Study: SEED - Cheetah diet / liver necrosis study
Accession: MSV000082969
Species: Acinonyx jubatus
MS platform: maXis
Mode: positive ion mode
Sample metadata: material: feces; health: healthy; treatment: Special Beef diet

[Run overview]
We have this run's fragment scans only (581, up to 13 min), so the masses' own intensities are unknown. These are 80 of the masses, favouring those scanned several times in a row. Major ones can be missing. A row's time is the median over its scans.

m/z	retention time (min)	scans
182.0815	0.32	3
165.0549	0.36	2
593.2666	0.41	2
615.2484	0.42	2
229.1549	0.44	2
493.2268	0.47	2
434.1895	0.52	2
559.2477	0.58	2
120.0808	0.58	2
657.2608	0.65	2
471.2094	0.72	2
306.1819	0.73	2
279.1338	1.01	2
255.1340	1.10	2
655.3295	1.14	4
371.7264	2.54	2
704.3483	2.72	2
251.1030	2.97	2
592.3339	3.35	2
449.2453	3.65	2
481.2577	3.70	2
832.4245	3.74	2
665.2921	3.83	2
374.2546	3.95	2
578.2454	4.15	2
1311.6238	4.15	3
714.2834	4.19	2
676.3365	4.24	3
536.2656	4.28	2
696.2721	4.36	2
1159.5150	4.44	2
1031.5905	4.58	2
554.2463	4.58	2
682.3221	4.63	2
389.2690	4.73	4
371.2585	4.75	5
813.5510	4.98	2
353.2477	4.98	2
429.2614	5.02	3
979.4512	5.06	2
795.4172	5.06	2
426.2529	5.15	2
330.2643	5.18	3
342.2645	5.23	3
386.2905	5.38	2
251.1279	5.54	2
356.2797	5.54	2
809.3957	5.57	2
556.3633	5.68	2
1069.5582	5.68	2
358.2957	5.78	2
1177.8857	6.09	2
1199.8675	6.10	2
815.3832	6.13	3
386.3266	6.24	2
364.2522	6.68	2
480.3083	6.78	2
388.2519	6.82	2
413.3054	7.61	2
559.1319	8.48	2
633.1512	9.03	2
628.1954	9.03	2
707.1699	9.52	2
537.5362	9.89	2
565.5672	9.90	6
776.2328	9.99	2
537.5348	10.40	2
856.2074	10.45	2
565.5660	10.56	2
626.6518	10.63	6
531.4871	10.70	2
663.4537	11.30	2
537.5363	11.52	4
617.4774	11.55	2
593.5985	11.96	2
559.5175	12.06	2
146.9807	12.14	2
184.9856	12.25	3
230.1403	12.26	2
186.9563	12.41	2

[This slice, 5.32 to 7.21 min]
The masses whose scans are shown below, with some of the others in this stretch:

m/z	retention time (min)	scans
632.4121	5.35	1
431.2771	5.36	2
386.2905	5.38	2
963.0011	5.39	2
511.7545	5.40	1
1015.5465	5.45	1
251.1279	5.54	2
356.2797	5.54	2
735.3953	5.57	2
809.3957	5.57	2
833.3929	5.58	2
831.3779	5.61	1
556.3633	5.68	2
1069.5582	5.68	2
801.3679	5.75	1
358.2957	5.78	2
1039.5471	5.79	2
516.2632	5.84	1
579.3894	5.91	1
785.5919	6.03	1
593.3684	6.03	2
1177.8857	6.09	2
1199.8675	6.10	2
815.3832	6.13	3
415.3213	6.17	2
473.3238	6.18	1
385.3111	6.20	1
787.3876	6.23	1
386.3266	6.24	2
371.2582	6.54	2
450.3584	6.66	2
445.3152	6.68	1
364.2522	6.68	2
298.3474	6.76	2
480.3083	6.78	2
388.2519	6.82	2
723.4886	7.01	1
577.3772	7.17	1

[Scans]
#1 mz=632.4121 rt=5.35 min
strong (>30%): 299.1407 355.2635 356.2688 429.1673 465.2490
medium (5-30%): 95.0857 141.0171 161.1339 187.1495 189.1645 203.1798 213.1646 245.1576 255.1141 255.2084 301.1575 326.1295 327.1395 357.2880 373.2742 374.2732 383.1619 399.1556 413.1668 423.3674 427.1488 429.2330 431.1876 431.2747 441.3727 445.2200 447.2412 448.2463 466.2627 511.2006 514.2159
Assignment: Low-mass fragments fit 95.0857 C7H11+.

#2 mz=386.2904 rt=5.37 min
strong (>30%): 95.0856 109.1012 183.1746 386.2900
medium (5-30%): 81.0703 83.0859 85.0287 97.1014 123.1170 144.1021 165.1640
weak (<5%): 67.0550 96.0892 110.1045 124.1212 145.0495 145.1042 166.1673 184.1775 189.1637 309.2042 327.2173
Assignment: Likely formula C21H39NO5 ([M+H]+, ion C21H40NO5+). Estimated probability 0.85.
Annotated peaks:
- 67.0550 C5H7+
- 81.0703 C6H9+
- 83.0859 C6H11+
- 85.0287 C4H5O2+
- 95.0856 C7H11+
- 97.1014 C7H13+
- 109.1012 C8H13+
- 123.1170 C9H15+
- 144.1021 C7H14NO2+
- 145.0495 C6H9O4+
- 165.1640 C12H21+
- 183.1746 C12H23O+
- 327.2173 C18H31O5+ (C3H9N lost)
- 386.2900 C21H40NO5+ precursor

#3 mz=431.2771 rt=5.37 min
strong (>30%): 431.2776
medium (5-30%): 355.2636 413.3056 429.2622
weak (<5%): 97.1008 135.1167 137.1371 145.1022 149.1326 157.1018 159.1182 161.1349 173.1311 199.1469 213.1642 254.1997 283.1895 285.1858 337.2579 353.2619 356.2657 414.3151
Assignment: Ion formula probably C24H40NaO5+.

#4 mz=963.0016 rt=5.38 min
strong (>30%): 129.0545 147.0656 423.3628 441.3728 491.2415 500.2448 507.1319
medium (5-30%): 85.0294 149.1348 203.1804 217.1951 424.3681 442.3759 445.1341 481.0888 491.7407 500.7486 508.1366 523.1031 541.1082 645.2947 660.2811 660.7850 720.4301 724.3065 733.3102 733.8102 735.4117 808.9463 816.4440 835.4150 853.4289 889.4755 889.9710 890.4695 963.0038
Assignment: Low-mass fragments fit 147.0656 C6H11O4+, 129.0545 C6H9O3+.

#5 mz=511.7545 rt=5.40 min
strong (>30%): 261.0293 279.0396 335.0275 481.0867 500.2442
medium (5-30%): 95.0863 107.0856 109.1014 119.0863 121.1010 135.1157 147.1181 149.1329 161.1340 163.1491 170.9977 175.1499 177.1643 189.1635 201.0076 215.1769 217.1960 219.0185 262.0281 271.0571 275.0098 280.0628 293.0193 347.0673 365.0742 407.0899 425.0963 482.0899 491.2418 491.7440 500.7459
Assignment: Low-mass fragments fit 149.1329 C11H17+, 121.1010 C9H13+, 119.0863 C9H11+, 109.1014 C8H13+, 107.0856 C8H11+, 95.0863 C7H11+.

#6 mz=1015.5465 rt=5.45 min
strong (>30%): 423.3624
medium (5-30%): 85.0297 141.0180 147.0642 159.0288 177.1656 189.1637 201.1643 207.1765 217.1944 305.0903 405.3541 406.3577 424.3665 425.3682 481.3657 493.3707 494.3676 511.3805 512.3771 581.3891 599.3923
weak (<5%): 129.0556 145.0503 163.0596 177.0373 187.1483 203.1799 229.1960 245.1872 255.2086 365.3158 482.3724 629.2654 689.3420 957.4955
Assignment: Likely formula C51H82O20 ([M+H]+, ion C51H83O20+). Estimated probability 0.87.
Annotated peaks:
- 129.0556 C6H9O3+
- 141.0180 C6H5O4+
- 159.0288 C6H7O5+
- 187.1483 C14H19+
- 189.1637 C14H21+
- 201.1643 C15H21+
- 217.1944 C16H25+
- 229.1960 C17H25+
- 423.3624 C30H47O+
- 511.3805 C33H51O4+
- 581.3891 C29H57O11+
- 629.2654 C26H45O17+

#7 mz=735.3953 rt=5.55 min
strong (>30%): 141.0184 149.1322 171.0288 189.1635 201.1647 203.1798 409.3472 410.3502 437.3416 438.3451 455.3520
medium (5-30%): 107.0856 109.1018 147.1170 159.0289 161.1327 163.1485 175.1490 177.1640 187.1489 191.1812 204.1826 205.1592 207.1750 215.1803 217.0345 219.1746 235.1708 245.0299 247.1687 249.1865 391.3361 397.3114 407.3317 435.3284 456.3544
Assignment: Likely formula C39H58O13 ([M+H]+, ion C39H59O13+). Estimated probability 0.77. Likely class: Prenol lipids.
Annotated peaks:
- 107.0856 C8H11+
- 109.1018 C8H13+
- 141.0184 C6H5O4+
- 147.1170 C11H15+
- 149.1322 C11H17+
- 159.0289 C6H7O5+
- 161.1327 C12H17+
- 163.1485 C12H19+
- 171.0288 C7H7O5+
- 175.1490 C13H19+
- 177.1640 C13H21+
- 187.1489 C14H19+
- 189.1635 C14H21+
- 201.1647 C15H21+
- 203.1798 C15H23+
- 205.1592 C14H21O+
- 207.1750 C14H23O+
- 215.1803 C16H23+
- 217.0345 C8H9O7+
- 219.1746 C15H23O+
- 245.0299 C9H9O8+
- 247.1687 C16H23O2+
- 391.3361 C29H43+
- 397.3114 C27H41O2+
- 407.3317 C29H43O+
- 409.3472 C29H45O+
- 437.3416 C30H45O2+
- 455.3520 C30H47O3+

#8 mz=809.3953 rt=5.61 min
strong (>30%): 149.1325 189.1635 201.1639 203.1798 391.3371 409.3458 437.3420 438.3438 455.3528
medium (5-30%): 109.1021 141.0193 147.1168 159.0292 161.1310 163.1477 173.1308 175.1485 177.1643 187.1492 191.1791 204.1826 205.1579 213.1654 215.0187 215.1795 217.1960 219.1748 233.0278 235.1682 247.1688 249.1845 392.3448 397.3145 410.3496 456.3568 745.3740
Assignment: Ion formula probably C41H61O16+. Estimated probability 0.69.
Annotated peaks:
- 109.1021 C8H13+
- 141.0193 C6H5O4+
- 147.1168 C11H15+
- 149.1325 C11H17+
- 159.0292 C6H7O5+
- 163.1477 C12H19+
- 175.1485 C13H19+
- 177.1643 C13H21+
- 187.1492 C14H19+
- 189.1635 C14H21+
- 191.1791 C14H23+
- 201.1639 C15H21+
- 203.1798 C15H23+
- 215.0187 C8H7O7+
- 215.1795 C16H23+
- 217.1960 C16H25+
- 219.1748 C15H23O+
- 247.1688 C16H23O2+
- 249.1845 C16H25O2+
- 391.3371 C29H43+
- 392.3448 C29H44+•
- 409.3458 C29H45O+
- 437.3420 C30H45O2+
- 455.3528 C30H47O3+
Ranked candidates for C41H60O16 [M+H]+:
- 0.13 CC1(C)CCC2(C(=O)O)CCC3(C)C(=CCC4C5(C)CCC(OC6OC(C(=O)O)C7OC(O)(C(=O)O)C(OCC(=O)O)OC7C6O)C(C)(CO)C5CCC43C)C2C1 (in silico)
- 0.87 not listed

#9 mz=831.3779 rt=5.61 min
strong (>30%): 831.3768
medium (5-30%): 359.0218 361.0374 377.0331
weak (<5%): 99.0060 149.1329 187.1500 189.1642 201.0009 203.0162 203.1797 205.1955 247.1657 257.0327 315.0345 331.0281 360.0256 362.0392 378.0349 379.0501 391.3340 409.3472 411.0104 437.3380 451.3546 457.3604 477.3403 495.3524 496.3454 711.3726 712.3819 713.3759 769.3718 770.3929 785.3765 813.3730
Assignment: Likely formula C41H60O16 ([M+Na]+, ion C41H60NaO16+). Estimated probability 0.86.
Annotated peaks:
- 99.0060 C2H4NaO3+
- 149.1329 C11H17+
- 189.1642 C14H21+
- 201.0009 C5H6NaO7+
- 203.0162 C5H8NaO7+
- 203.1797 C15H23+
- 205.1955 C15H25+
- 315.0345 C12H11O10+
- 331.0281 C10H12NaO11+
- 359.0218 C11H12NaO12+
- 361.0374 C11H14NaO12+
- 377.0331 C11H14NaO13+
- 409.3472 C29H45O+
- 437.3380 C28H46NaO2+
- 451.3546 C29H48NaO2+
- 495.3524 C25H51O9+
- 831.3768 C41H60NaO16+ precursor

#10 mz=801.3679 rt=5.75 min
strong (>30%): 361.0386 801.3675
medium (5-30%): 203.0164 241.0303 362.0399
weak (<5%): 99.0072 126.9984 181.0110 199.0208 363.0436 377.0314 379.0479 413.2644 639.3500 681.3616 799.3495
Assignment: Likely formula C40H58O15 ([M+Na]+, ion C40H58NaO15+). Estimated probability 0.86.
Annotated peaks:
- 203.0164 C5H8NaO7+
- 361.0386 C11H14NaO12+
- 379.0479 C11H16NaO13+
- 801.3675 C40H58NaO15+ precursor
Ranked candidates for C40H58O15 [M+Na]+:
- 0.16 C=C1CCC2(C(=O)O)CCC3(C)C(=CCC4C5(C)CCC(OC6OC(C(=O)O)C(O)C(OC(OCC(=O)O)C(O)C(=O)O)C6O)C(C)(C)C5CCC43C)C2C1 (in silico)
- 0.03 CC12CCC3(C(=O)O)C(C1)C1=CCC4C5(C)CCC(OC6OC(C(=O)O)C(O)C(OC(OCC(=O)O)C(O)C(=O)O)C6O)C(C)(C)C5CCC4(C)C1(C)CC23 (in silico)
- 0.81 not listed

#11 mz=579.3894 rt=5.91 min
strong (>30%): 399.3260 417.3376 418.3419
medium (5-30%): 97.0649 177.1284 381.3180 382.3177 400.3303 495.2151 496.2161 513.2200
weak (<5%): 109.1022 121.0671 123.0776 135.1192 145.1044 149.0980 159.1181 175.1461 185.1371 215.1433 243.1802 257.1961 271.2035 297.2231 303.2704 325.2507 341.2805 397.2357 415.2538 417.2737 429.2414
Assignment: Mass differences fit C6H10O5 to 417.3376, C6H12O6 to 399.3260. Low-mass fragments fit 97.0649 C6H9O+.

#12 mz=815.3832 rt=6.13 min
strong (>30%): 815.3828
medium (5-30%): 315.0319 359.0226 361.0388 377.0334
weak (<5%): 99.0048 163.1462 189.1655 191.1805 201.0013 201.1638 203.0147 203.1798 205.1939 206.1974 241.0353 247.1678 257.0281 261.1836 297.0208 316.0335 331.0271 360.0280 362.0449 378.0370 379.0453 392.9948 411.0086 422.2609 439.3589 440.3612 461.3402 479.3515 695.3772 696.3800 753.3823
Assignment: [M+Na]+ of C41H60O15; a weak lead is Betavulgaroside II, CC1(C)CCC2(C(=O)O)CCC3(C)C(=CCC4C5(C)CCC(OC6OC(C(=O)O)C7OC(O)(C(=O)O)C(OCC(=O)O)OC7C6O)C(C)(C)C5CCC43C)C2C1 or something close to it. Estimated probability 0.54.
Annotated peaks:
- 99.0048 C2H4NaO3+
- 191.1805 C14H23+
- 201.0013 C5H6NaO7+
- 201.1638 C15H21+
- 203.1798 C15H23+
- 247.1678 C14H24NaO2+
- 257.0281 C8H10NaO8+
- 261.1836 C15H26NaO2+
- 315.0319 C10H12NaO10+
- 331.0271 C10H12NaO11+
- 359.0226 C11H12NaO12+
- 361.0388 C11H14NaO12+
- 377.0334 C11H14NaO13+
- 379.0453 C20H11O8+
- 392.9948 C12H9O15+
- 439.3589 C30H47O2+
- 753.3823 C40H58NaO12+ (CH2O3 lost)
- 815.3828 C41H60NaO15+ precursor

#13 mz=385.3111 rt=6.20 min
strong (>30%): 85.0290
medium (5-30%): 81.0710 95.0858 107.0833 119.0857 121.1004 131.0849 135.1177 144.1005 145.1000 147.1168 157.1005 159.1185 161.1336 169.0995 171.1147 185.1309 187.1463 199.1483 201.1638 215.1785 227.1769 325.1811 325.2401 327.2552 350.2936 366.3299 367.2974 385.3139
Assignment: Ion formula probably C26H41O2+. Estimated probability 0.66.
Annotated peaks:
- 85.0290 C4H5O2+
- 95.0858 C7H11+
- 119.0857 C9H11+
- 121.1004 C9H13+
- 131.0849 C10H11+
- 135.1177 C10H15+
- 147.1168 C11H15+
- 157.1005 C12H13+
- 161.1336 C12H17+
- 199.1483 C15H19+
- 201.1638 C15H21+
- 385.3139 C26H41O2+ precursor

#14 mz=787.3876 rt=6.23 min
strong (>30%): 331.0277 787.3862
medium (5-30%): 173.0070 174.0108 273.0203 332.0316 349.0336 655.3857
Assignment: Ion formula probably C40H60NaO14+. Estimated probability 0.76. Likely class: Prenol lipids.
Annotated peaks:
- 331.0277 C10H12NaO11+
- 655.3857 C38H55O9+
- 787.3862 C40H60NaO14+ precursor
Ranked candidates for C40H60O14 [M+Na]+:
- 0.18 Spinacoside D, CC1(C)CCC2(C(=O)O)CCC3(C)C(=CCC4C5(C)CCC(OC6OC(C(=O)O)C(O)C(OC(OCC(=O)O)C(=O)O)C6O)C(C)(C)C5CCC43C)C2C1
- 0.82 not listed

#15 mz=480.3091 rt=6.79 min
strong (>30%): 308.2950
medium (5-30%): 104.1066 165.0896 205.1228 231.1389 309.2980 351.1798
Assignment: [M+H]+ of C23H46NO7P; a weak lead is GP-NAE 18:1, CCCCCCCCC=CCCCCCCCC(=O)NCCOP(=O)(O)OCC(O)CO or something close to it. Estimated probability 0.58. Likely class: Glycerophospholipids.
Annotated peaks:
- 104.1066 C5H14NO+
- 205.1228 C13H17O2+
- 231.1389 C15H19O2+
- 308.2950 C20H38NO+

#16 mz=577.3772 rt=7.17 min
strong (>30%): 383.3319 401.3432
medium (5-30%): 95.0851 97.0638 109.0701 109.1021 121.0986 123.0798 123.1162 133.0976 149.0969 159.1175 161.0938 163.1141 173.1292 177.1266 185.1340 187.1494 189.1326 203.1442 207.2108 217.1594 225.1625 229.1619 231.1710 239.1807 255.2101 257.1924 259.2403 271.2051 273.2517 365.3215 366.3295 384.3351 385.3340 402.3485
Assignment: Low-mass fragments fit 159.1175 C12H15+, 149.0969 C10H13O+, 133.0976 C5H13N2O2+, 95.0851 C7H11+.

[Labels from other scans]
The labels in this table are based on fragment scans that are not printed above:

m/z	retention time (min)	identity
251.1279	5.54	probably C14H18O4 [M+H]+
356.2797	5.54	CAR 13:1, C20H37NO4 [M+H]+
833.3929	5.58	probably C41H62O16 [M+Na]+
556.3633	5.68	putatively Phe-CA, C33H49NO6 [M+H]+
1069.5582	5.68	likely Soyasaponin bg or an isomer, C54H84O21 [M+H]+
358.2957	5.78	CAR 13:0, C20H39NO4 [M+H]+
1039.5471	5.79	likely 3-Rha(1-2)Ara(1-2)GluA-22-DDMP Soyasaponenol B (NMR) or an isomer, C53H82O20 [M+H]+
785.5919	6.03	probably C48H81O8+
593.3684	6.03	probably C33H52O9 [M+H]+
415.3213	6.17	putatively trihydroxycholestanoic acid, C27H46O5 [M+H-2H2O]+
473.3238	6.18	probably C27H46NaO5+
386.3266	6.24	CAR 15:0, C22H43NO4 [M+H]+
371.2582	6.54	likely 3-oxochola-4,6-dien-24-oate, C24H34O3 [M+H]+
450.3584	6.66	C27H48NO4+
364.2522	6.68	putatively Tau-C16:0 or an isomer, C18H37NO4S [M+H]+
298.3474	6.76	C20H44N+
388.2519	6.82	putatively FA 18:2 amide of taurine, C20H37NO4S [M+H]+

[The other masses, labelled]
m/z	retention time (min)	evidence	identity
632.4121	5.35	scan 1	unknown
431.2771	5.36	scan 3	tentatively C24H40NaO5+
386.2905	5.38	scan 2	probably C21H39NO5 [M+H]+
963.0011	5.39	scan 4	unknown
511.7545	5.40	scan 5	unknown
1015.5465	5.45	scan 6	probably C51H82O20 [M+H]+
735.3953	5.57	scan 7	probably C39H58O13 [M+H]+
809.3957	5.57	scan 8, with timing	probably [M+H]+ of the molecule that gives 831.3779 (C41H60O16)
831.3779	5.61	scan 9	probably C41H60O16 [M+Na]+
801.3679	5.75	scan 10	probably C40H58O15 [M+Na]+
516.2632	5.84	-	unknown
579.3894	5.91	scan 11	unknown
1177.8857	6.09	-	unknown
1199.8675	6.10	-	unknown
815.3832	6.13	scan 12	tentatively Betavulgaroside II or an isomer, C41H60O15 [M+Na]+
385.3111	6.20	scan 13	tentatively C26H41O2+
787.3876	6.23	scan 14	tentatively C40H60NaO14+
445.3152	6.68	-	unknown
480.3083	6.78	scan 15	tentatively GP-NAE 18:1 or an isomer, C23H46NO7P [M+H]+
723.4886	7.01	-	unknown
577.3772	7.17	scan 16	unknown

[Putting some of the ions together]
- At 5.61 min, 2 masses probably come from one molecule, C41H60O16: 831.3779 [M+Na]+ and 809.3957 [M+H]+.